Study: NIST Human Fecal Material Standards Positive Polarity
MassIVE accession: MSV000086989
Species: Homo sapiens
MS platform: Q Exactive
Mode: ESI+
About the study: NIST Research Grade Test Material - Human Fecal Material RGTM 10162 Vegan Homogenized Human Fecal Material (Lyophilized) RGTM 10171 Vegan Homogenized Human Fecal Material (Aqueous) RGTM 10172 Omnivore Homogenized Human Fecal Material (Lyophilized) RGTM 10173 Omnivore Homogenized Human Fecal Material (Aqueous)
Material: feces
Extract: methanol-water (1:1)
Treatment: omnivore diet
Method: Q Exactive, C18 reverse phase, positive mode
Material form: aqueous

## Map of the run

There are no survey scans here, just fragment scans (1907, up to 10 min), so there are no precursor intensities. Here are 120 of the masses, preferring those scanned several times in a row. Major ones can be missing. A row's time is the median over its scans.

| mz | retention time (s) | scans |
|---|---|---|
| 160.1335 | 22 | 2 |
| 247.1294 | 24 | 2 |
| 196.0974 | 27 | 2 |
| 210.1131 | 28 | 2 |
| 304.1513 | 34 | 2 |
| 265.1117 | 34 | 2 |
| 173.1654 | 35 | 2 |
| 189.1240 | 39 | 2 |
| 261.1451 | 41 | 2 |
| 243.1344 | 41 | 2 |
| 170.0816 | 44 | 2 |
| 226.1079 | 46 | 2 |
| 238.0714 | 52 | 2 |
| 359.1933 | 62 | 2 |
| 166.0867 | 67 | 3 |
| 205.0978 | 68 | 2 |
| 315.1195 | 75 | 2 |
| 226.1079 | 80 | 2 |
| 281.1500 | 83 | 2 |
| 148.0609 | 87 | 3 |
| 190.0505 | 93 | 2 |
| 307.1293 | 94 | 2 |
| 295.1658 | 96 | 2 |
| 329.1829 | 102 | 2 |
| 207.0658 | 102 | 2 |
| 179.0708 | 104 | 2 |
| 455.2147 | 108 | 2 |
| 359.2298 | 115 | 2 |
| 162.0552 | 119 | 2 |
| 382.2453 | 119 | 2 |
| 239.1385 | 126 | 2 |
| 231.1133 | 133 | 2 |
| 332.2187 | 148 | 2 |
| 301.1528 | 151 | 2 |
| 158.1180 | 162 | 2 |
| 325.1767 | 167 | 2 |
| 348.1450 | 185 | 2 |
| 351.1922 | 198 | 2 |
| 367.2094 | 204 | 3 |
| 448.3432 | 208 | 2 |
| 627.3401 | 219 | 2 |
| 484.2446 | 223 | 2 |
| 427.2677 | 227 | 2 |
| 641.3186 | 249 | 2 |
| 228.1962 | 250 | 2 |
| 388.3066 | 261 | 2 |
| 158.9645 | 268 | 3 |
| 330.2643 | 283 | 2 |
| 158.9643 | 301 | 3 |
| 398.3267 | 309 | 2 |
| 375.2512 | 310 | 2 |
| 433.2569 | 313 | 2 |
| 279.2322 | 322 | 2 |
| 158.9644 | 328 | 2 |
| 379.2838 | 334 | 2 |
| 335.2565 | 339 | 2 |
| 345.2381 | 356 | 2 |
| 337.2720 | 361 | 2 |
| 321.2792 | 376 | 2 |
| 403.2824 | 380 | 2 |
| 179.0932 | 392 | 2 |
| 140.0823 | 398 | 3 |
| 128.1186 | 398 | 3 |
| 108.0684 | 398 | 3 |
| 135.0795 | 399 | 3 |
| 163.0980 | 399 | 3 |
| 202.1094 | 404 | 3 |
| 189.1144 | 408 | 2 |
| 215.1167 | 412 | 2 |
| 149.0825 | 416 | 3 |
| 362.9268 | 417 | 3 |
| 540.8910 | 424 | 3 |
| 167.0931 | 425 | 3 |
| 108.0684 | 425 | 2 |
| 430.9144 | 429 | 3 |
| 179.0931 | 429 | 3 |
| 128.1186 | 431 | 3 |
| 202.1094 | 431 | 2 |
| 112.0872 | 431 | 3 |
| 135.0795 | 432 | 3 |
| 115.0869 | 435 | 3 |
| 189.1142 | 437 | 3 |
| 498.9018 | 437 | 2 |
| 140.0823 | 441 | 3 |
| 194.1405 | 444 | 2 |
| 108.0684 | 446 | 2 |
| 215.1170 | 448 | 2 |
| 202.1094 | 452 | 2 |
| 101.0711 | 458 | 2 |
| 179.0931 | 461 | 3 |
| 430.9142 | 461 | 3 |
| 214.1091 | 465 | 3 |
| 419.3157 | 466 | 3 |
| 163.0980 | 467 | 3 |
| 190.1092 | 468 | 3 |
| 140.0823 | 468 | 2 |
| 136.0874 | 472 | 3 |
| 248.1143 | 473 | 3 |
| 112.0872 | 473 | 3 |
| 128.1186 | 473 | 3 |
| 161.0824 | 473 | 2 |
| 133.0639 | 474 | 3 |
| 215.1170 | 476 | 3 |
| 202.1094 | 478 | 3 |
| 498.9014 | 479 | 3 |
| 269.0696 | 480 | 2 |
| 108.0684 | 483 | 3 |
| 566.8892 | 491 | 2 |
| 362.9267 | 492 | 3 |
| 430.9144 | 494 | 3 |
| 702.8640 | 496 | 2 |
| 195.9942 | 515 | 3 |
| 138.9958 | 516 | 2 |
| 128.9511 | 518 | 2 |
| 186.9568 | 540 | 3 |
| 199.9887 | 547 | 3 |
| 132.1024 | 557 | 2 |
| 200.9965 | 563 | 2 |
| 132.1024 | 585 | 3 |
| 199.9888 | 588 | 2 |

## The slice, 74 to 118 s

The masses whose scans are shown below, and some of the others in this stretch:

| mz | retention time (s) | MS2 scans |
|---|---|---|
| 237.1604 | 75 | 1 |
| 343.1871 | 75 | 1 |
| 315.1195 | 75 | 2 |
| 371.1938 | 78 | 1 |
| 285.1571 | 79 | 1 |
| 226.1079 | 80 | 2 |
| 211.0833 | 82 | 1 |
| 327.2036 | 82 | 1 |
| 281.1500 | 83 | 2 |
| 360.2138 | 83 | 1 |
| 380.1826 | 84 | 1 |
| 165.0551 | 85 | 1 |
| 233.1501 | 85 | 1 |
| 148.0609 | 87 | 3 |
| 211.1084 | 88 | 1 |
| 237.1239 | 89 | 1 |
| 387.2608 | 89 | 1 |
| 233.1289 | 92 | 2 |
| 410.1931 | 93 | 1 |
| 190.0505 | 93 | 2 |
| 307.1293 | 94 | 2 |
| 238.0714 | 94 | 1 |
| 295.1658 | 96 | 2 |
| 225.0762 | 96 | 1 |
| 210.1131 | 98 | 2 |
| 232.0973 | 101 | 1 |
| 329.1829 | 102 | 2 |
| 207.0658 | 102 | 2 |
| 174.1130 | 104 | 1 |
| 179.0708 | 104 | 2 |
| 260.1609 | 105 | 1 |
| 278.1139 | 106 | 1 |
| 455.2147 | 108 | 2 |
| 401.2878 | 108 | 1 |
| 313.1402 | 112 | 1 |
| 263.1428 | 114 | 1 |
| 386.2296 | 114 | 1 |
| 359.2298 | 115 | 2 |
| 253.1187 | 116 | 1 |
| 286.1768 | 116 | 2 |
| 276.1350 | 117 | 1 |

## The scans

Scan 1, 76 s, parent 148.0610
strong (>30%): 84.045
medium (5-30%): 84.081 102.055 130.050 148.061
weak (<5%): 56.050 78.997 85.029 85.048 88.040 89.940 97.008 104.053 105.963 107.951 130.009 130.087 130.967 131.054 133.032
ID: Putatively glutamic acid (C5H9NO4, [M+H]+): NC(CCC(=O)O)C(=O)O. Class: Carboxylic acids and derivatives.
Peak assignments: m/z 148.061 C5H10NO4+ (precursor) | m/z 130.050 C5H8NO3+ | m/z 102.055 C4H8NO2+ | m/z 85.029 C4H5O2+ | m/z 84.045 C4H6NO+ | m/z 56.050 C3H6N+

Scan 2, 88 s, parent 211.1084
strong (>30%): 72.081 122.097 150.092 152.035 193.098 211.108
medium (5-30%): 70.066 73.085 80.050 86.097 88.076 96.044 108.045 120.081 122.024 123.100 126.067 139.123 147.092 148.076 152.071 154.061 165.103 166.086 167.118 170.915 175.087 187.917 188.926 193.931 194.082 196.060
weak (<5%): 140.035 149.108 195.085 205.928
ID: Likely formula C10H14N2O3 ([M+H]+, ion C10H15N2O3+).
Peak assignments: m/z 211.108 C10H15N2O3+ (precursor) | m/z 194.082 C10H12NO3+ | m/z 193.098 C10H13N2O2+ | m/z 175.087 C10H11N2O+ | m/z 167.118 C9H15N2O+ | m/z 166.086 C9H12NO2+ | m/z 165.103 C9H13N2O+ | m/z 152.071 C8H10NO2+ | m/z 152.035 C7H6NO3+ | m/z 150.092 C9H12NO+ | m/z 149.108 C9H13N2+ | m/z 148.076 C9H10NO+ | m/z 147.092 C9H11N2+ | m/z 140.035 C6H6NO3+ | m/z 139.123 C8H15N2+ | m/z 122.097 C8H12N+ | m/z 122.024 C6H4NO2+ | m/z 120.081 C8H10N+ | m/z 108.045 C6H6NO+ | m/z 96.044 C5H6NO+ | m/z 88.076 C4H10NO+ | m/z 86.097 C5H12N+ | m/z 80.050 C5H6N+ | m/z 72.081 C4H10N+ | m/z 70.066 C4H8N+
Possible structures for C10H14N2O3 [M+H]+ (probability): NCCCCn1c(C=O)ccc1C(=O)O (in silico) 0.10 | other 0.90

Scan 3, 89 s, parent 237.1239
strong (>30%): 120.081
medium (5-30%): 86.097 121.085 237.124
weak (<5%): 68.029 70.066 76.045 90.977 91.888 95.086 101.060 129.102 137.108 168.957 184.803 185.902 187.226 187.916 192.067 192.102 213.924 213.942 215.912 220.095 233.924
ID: Likely formula C12H16N2O3 ([M+H]+, ion C12H17N2O3+). Class: Carboxylic acids and derivatives.
Peak assignments: m/z 237.124 C12H17N2O3+ (precursor) | m/z 120.081 C8H10N+ | m/z 86.097 C5H12N+

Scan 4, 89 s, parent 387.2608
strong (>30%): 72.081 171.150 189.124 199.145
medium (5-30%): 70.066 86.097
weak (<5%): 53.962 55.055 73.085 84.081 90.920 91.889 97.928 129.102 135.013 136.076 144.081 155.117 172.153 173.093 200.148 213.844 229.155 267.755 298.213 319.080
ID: Likely formula C18H34N4O5 ([M+H]+, ion C18H35N4O5+). Class: Polypeptides.
Peak assignments: m/z 298.213 C15H28N3O3+ | m/z 229.155 C11H21N2O3+ | m/z 199.145 C10H19N2O2+ | m/z 189.124 C8H17N2O3+ | m/z 171.150 C9H19N2O+ | m/z 144.081 C10H10N+ | m/z 86.097 C5H12N+ | m/z 72.081 C4H10N+ | m/z 70.066 C4H8N+
Possible structures for C18H34N4O5 [M+H]+ (probability): CC(NC(=O)C(NC(=O)C(NC(=O)C(N)C(C)C)C(C)C)C(C)C)C(=O)O (in silico) 0.14 | other 0.86

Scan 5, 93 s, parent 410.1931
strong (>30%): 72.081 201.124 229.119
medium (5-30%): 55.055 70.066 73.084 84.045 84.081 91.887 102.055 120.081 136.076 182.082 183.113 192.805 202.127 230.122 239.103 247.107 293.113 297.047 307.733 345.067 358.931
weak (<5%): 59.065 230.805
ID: Likely formula C19H27N3O7 ([M+H]+, ion C19H28N3O7+). Class: Polypeptides.
Peak assignments: m/z 293.113 C14H17N2O5+ | m/z 247.107 C13H15N2O3+ | m/z 239.103 C11H15N2O4+ | m/z 229.119 C10H17N2O4+ | m/z 201.124 C9H17N2O3+ | m/z 183.113 C9H15N2O2+ | m/z 182.082 C9H12NO3+ | m/z 136.076 C8H10NO+ | m/z 120.081 C8H10N+ | m/z 102.055 C4H8NO2+ | m/z 84.081 C5H10N+ | m/z 84.045 C4H6NO+ | m/z 72.081 C4H10N+ | m/z 70.066 C4H8N+ | m/z 55.055 C4H7+
Possible structures for C19H27N3O7 [M+H]+ (probability): Val-Glu-Tyr, CC(C)C(N)C(=O)NC(CCC(=O)O)C(=O)NC(Cc1ccc(O)cc1)C(=O)O 0.44 | Glu-Val-Tyr, CC(C)C(NC(=O)C(N)CCC(=O)O)C(=O)NC(Cc1ccc(O)cc1)C(=O)O 0.05 | other 0.51

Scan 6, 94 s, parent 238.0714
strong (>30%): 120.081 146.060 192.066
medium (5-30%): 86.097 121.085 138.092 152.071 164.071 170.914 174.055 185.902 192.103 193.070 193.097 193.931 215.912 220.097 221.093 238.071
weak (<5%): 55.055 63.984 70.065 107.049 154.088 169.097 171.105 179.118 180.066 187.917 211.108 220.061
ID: Likely formula C11H11NO5 ([M+H]+, ion C11H12NO5+).
Peak assignments: m/z 238.071 C11H12NO5+ (precursor) | m/z 220.061 C11H10NO4+ | m/z 192.066 C10H10NO3+ | m/z 180.066 C9H10NO3+ | m/z 174.055 C10H8NO2+ | m/z 164.071 C9H10NO2+ | m/z 152.071 C8H10NO2+ | m/z 146.060 C9H8NO+ | m/z 138.092 C8H12NO+ | m/z 120.081 C8H10N+
Possible structures for C11H11NO5 [M+H]+ (probability): N-(carboxycarbonyl)-phenylalanine, O=C(O)C(=O)NC(Cc1ccccc1)C(=O)O 0.46 | other 0.54

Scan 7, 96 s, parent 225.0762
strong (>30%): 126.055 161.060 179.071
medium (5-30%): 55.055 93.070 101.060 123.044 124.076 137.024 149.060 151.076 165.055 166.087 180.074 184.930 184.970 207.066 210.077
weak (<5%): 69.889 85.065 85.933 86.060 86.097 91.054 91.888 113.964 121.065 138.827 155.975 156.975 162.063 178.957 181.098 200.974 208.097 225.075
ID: Likely formula C11H12O5 ([M+H]+, ion C11H13O5+).
Peak assignments: m/z 225.075 C11H13O5+ (precursor) | m/z 207.066 C11H11O4+ | m/z 179.071 C10H11O3+ | m/z 165.055 C9H9O3+ | m/z 161.060 C10H9O2+ | m/z 151.076 C9H11O2+ | m/z 149.060 C9H9O2+ | m/z 137.024 C7H5O3+ | m/z 123.044 C7H7O2+ | m/z 101.060 C5H9O2+ | m/z 93.070 C7H9+ | m/z 55.055 C4H7+

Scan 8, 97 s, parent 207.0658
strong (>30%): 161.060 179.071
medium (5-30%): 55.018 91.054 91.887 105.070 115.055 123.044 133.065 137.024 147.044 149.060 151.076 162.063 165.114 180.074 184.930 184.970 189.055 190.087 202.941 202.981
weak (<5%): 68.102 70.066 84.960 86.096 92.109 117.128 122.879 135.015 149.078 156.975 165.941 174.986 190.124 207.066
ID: Composition C11H11O4+; not identified further.
Peak assignments: m/z 207.066 C11H11O4+ (precursor) | m/z 189.055 C11H9O3+ | m/z 179.071 C10H11O3+ | m/z 161.060 C10H9O2+ | m/z 151.076 C9H11O2+ | m/z 149.060 C9H9O2+ | m/z 147.044 C9H7O2+ | m/z 137.024 C7H5O3+ | m/z 133.065 C9H9O+ | m/z 123.044 C7H7O2+ | m/z 115.055 C9H7+ | m/z 105.070 C8H9+ | m/z 91.054 C7H7+ | m/z 55.018 C3H3O+

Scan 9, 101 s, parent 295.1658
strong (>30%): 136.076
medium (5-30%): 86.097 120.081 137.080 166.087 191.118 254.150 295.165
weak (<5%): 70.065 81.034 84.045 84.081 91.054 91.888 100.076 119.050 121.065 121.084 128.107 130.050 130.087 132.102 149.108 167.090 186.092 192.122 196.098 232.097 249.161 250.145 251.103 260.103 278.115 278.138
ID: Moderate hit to H-Tyr-Leu-OH, CC(C)CC(NC(=O)C(N)Cc1ccc(O)cc1)C(=O)O; C15H22N2O4 as [M+H]+. The formula is firmer than the structure. Belongs to Organic acids and derivatives / Carboxylic acids and derivatives.
Peak assignments: m/z 295.165 C15H23N2O4+ (precursor) | m/z 278.138 C15H20NO4+ | m/z 250.145 C14H20NO3+ | m/z 249.161 C14H21N2O2+ | m/z 166.087 C9H12NO2+ | m/z 136.076 C8H10NO+ | m/z 132.102 C6H14NO2+ | m/z 130.087 C6H12NO2+ | m/z 121.065 C8H9O+ | m/z 120.081 C8H10N+ | m/z 119.050 C8H7O+ | m/z 91.054 C7H7+ | m/z 86.097 C5H12N+ | m/z 84.081 C5H10N+ | m/z 84.045 C4H6NO+ | m/z 70.065 C4H8N+

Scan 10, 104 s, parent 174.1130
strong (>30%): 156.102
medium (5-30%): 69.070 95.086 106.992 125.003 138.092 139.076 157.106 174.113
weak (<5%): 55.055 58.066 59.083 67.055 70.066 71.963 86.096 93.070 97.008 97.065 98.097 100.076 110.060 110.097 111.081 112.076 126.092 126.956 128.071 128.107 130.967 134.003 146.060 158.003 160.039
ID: Likely formula C8H15NO3 ([M+H]+, ion C8H16NO3+).
Peak assignments: m/z 174.113 C8H16NO3+ (precursor) | m/z 156.102 C8H14NO2+ | m/z 139.076 C8H11O2+ | m/z 138.092 C8H12NO+ | m/z 126.092 C7H12NO+ | m/z 97.065 C6H9O+ | m/z 95.086 C7H11+ | m/z 69.070 C5H9+
Possible structures for C8H15NO3 [M+H]+ (probability): 8-amino-3-oxooctanoic acid, NCCCCCC(=O)CC(=O)O 0.10 | other 0.90

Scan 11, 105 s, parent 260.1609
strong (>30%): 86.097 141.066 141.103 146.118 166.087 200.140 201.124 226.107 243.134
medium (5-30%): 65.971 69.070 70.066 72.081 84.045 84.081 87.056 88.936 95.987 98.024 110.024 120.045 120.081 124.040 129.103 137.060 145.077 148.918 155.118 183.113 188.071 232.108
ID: Likely formula C11H21N3O4 ([M+H]+, ion C11H22N3O4+). Class: Carboxylic acids and derivatives.
Peak assignments: m/z 243.134 C11H19N2O4+ | m/z 201.124 C9H17N2O3+ | m/z 200.140 C9H18N3O2+ | m/z 183.113 C9H15N2O2+ | m/z 166.087 C9H12NO2+ | m/z 155.118 C8H15N2O+ | m/z 146.118 C7H16NO2+ | m/z 145.077 C9H9N2+ | m/z 141.103 C7H13N2O+ | m/z 141.066 C6H9N2O2+ | m/z 137.060 C8H9O2+ | m/z 129.103 C6H13N2O+ | m/z 124.040 C6H6NO2+ | m/z 120.081 C8H10N+ | m/z 120.045 C7H6NO+ | m/z 110.024 C5H4NO2+ | m/z 98.024 C4H4NO2+ | m/z 87.056 C3H7N2O+ | m/z 86.097 C5H12N+ | m/z 84.081 C5H10N+ | m/z 84.045 C4H6NO+ | m/z 72.081 C4H10N+ | m/z 70.066 C4H8N+ | m/z 69.070 C5H9+
Possible structures for C11H21N3O4 [M+H]+ (probability): CCC(C)C(NC(=O)C(N)CC(N)=O)C(=O)OC (in silico) 0.10 | other 0.90

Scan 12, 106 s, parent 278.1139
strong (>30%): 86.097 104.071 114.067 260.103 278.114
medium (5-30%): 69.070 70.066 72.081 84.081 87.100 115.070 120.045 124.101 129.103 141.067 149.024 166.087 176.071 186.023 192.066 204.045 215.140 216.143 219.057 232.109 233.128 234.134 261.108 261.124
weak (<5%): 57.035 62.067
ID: Composition C13H16N3O4+; not identified further.
Peak assignments: m/z 278.114 C13H16N3O4+ (precursor) | m/z 260.103 C13H14N3O3+ | m/z 232.109 C12H14N3O2+ | m/z 192.066 C10H10NO3+ | m/z 176.071 C10H10NO2+ | m/z 166.087 C9H12NO2+ | m/z 149.024 C8H5O3+ | m/z 141.067 C6H9N2O2+ | m/z 120.045 C7H6NO+ | m/z 114.067 C4H8N3O+ | m/z 104.071 C4H10NO2+ | m/z 86.097 C5H12N+ | m/z 84.081 C5H10N+ | m/z 72.081 C4H10N+ | m/z 70.066 C4H8N+ | m/z 69.070 C5H9+

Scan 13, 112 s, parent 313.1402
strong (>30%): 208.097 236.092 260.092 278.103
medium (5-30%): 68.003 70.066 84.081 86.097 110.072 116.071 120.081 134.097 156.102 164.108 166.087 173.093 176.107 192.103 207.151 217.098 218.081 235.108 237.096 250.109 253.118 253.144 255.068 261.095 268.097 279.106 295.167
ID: Composition C14H21N2O6+; not identified further.
Peak assignments: m/z 278.103 C14H16NO5+ | m/z 260.092 C14H14NO4+ | m/z 253.118 C12H17N2O4+ | m/z 250.109 C13H16NO4+ | m/z 236.092 C12H14NO4+ | m/z 235.108 C12H15N2O3+ | m/z 218.081 C12H12NO3+ | m/z 217.098 C12H13N2O2+ | m/z 208.097 C11H14NO3+ | m/z 192.103 C11H14NO2+ | m/z 176.107 C11H14NO+ | m/z 173.093 C7H13N2O3+ | m/z 166.087 C9H12NO2+ | m/z 164.108 C10H14NO+ | m/z 156.102 C8H14NO2+ | m/z 134.097 C9H12N+ | m/z 120.081 C8H10N+ | m/z 116.071 C5H10NO2+ | m/z 86.097 C5H12N+ | m/z 84.081 C5H10N+ | m/z 70.066 C4H8N+

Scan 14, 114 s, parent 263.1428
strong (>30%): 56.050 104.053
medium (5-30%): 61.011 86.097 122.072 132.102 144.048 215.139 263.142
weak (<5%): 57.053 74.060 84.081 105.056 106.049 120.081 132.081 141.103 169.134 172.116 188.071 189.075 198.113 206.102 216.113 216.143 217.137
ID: Likely formula C11H22N2O3S ([M+H]+, ion C11H23N2O3S+). Class: Carboxylic acids and derivatives.
Peak assignments: m/z 263.142 C11H23N2O3S+ (precursor) | m/z 215.139 C10H19N2O3+ | m/z 144.048 C6H10NOS+ | m/z 132.102 C6H14NO2+ | m/z 104.053 C4H10NS+ | m/z 86.097 C5H12N+ | m/z 74.060 C3H8NO+ | m/z 61.011 C2H5S+ | m/z 56.050 C3H6N+

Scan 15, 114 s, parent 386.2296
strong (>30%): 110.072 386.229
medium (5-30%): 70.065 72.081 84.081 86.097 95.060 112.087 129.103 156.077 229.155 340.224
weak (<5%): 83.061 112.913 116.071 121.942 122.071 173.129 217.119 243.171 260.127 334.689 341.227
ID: Ion formula probably C18H32N3O6+.
Peak assignments: m/z 386.229 C18H32N3O6+ (precursor) | m/z 340.224 C17H30N3O4+ | m/z 243.171 C12H23N2O3+ | m/z 229.155 C11H21N2O3+ | m/z 217.119 C9H17N2O4+ | m/z 173.129 C8H17N2O2+ | m/z 156.077 C6H10N3O2+ | m/z 129.103 C6H13N2O+ | m/z 122.071 C6H8N3+ | m/z 116.071 C5H10NO2+ | m/z 112.087 C5H10N3+ | m/z 110.072 C5H8N3+ | m/z 95.060 C5H7N2+ | m/z 86.097 C5H12N+ | m/z 84.081 C5H10N+ | m/z 83.061 C4H7N2+ | m/z 72.081 C4H10N+ | m/z 70.065 C4H8N+

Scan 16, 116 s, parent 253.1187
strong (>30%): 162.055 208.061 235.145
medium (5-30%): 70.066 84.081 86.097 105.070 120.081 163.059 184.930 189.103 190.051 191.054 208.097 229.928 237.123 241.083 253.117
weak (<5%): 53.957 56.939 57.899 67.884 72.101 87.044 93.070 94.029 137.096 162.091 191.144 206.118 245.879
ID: Composition C12H17N2O4+; not identified further.
Peak assignments: m/z 253.117 C12H17N2O4+ (precursor) | m/z 208.097 C11H14NO3+ | m/z 208.061 C10H10NO4+ | m/z 190.051 C10H8NO3+ | m/z 189.103 C11H13N2O+ | m/z 162.091 C10H12NO+ | m/z 162.055 C9H8NO2+ | m/z 120.081 C8H10N+ | m/z 105.070 C8H9+ | m/z 93.070 C7H9+ | m/z 86.097 C5H12N+ | m/z 84.081 C5H10N+ | m/z 70.066 C4H8N+

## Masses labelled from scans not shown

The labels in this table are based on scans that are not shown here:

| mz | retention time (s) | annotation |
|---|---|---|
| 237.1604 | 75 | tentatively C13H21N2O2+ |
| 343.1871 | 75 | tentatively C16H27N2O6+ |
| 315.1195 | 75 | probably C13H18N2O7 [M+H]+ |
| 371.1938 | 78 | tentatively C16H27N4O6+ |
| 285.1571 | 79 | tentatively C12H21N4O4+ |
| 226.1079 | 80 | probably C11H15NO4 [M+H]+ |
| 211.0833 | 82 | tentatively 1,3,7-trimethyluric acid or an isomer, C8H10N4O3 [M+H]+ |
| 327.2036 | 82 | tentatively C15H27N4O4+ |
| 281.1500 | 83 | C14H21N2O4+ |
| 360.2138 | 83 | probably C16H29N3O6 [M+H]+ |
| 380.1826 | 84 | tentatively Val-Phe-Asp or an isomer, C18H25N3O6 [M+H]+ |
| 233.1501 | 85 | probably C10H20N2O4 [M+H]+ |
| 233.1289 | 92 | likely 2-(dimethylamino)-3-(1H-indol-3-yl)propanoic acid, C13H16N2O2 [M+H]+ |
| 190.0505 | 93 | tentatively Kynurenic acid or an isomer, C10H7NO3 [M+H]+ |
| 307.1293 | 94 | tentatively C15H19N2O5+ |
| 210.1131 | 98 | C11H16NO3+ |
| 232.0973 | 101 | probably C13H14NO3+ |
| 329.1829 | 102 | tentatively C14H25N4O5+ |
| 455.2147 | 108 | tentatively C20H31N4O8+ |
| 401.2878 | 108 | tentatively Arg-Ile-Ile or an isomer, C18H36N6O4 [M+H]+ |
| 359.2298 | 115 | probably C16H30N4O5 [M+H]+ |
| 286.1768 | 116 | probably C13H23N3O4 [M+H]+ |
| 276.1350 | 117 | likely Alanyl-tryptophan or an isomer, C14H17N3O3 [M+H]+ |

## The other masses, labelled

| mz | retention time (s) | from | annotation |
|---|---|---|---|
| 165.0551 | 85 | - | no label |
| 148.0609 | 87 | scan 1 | putatively glutamic acid, C5H9NO4 [M+H]+ |
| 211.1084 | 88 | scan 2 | probably C10H14N2O3 [M+H]+ |
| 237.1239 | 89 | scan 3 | probably C12H16N2O3 [M+H]+ |
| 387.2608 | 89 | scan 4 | probably C18H34N4O5 [M+H]+ |
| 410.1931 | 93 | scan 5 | probably C19H27N3O7 [M+H]+ |
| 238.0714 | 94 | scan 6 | probably C11H11NO5 [M+H]+ |
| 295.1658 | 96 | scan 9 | tentatively H-Tyr-Leu-OH or an isomer, C15H22N2O4 [M+H]+ |
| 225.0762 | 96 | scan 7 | probably C11H12O5 [M+H]+ |
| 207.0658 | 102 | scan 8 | C11H11O4+ |
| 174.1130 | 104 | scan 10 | probably C8H15NO3 [M+H]+ |
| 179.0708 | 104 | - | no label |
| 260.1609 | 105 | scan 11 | probably C11H21N3O4 [M+H]+ |
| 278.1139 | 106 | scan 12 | C13H16N3O4+ |
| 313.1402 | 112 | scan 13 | C14H21N2O6+ |
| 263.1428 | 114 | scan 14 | probably C11H22N2O3S [M+H]+ |
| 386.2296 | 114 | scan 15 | tentatively C18H32N3O6+ |
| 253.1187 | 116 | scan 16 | C12H17N2O4+ |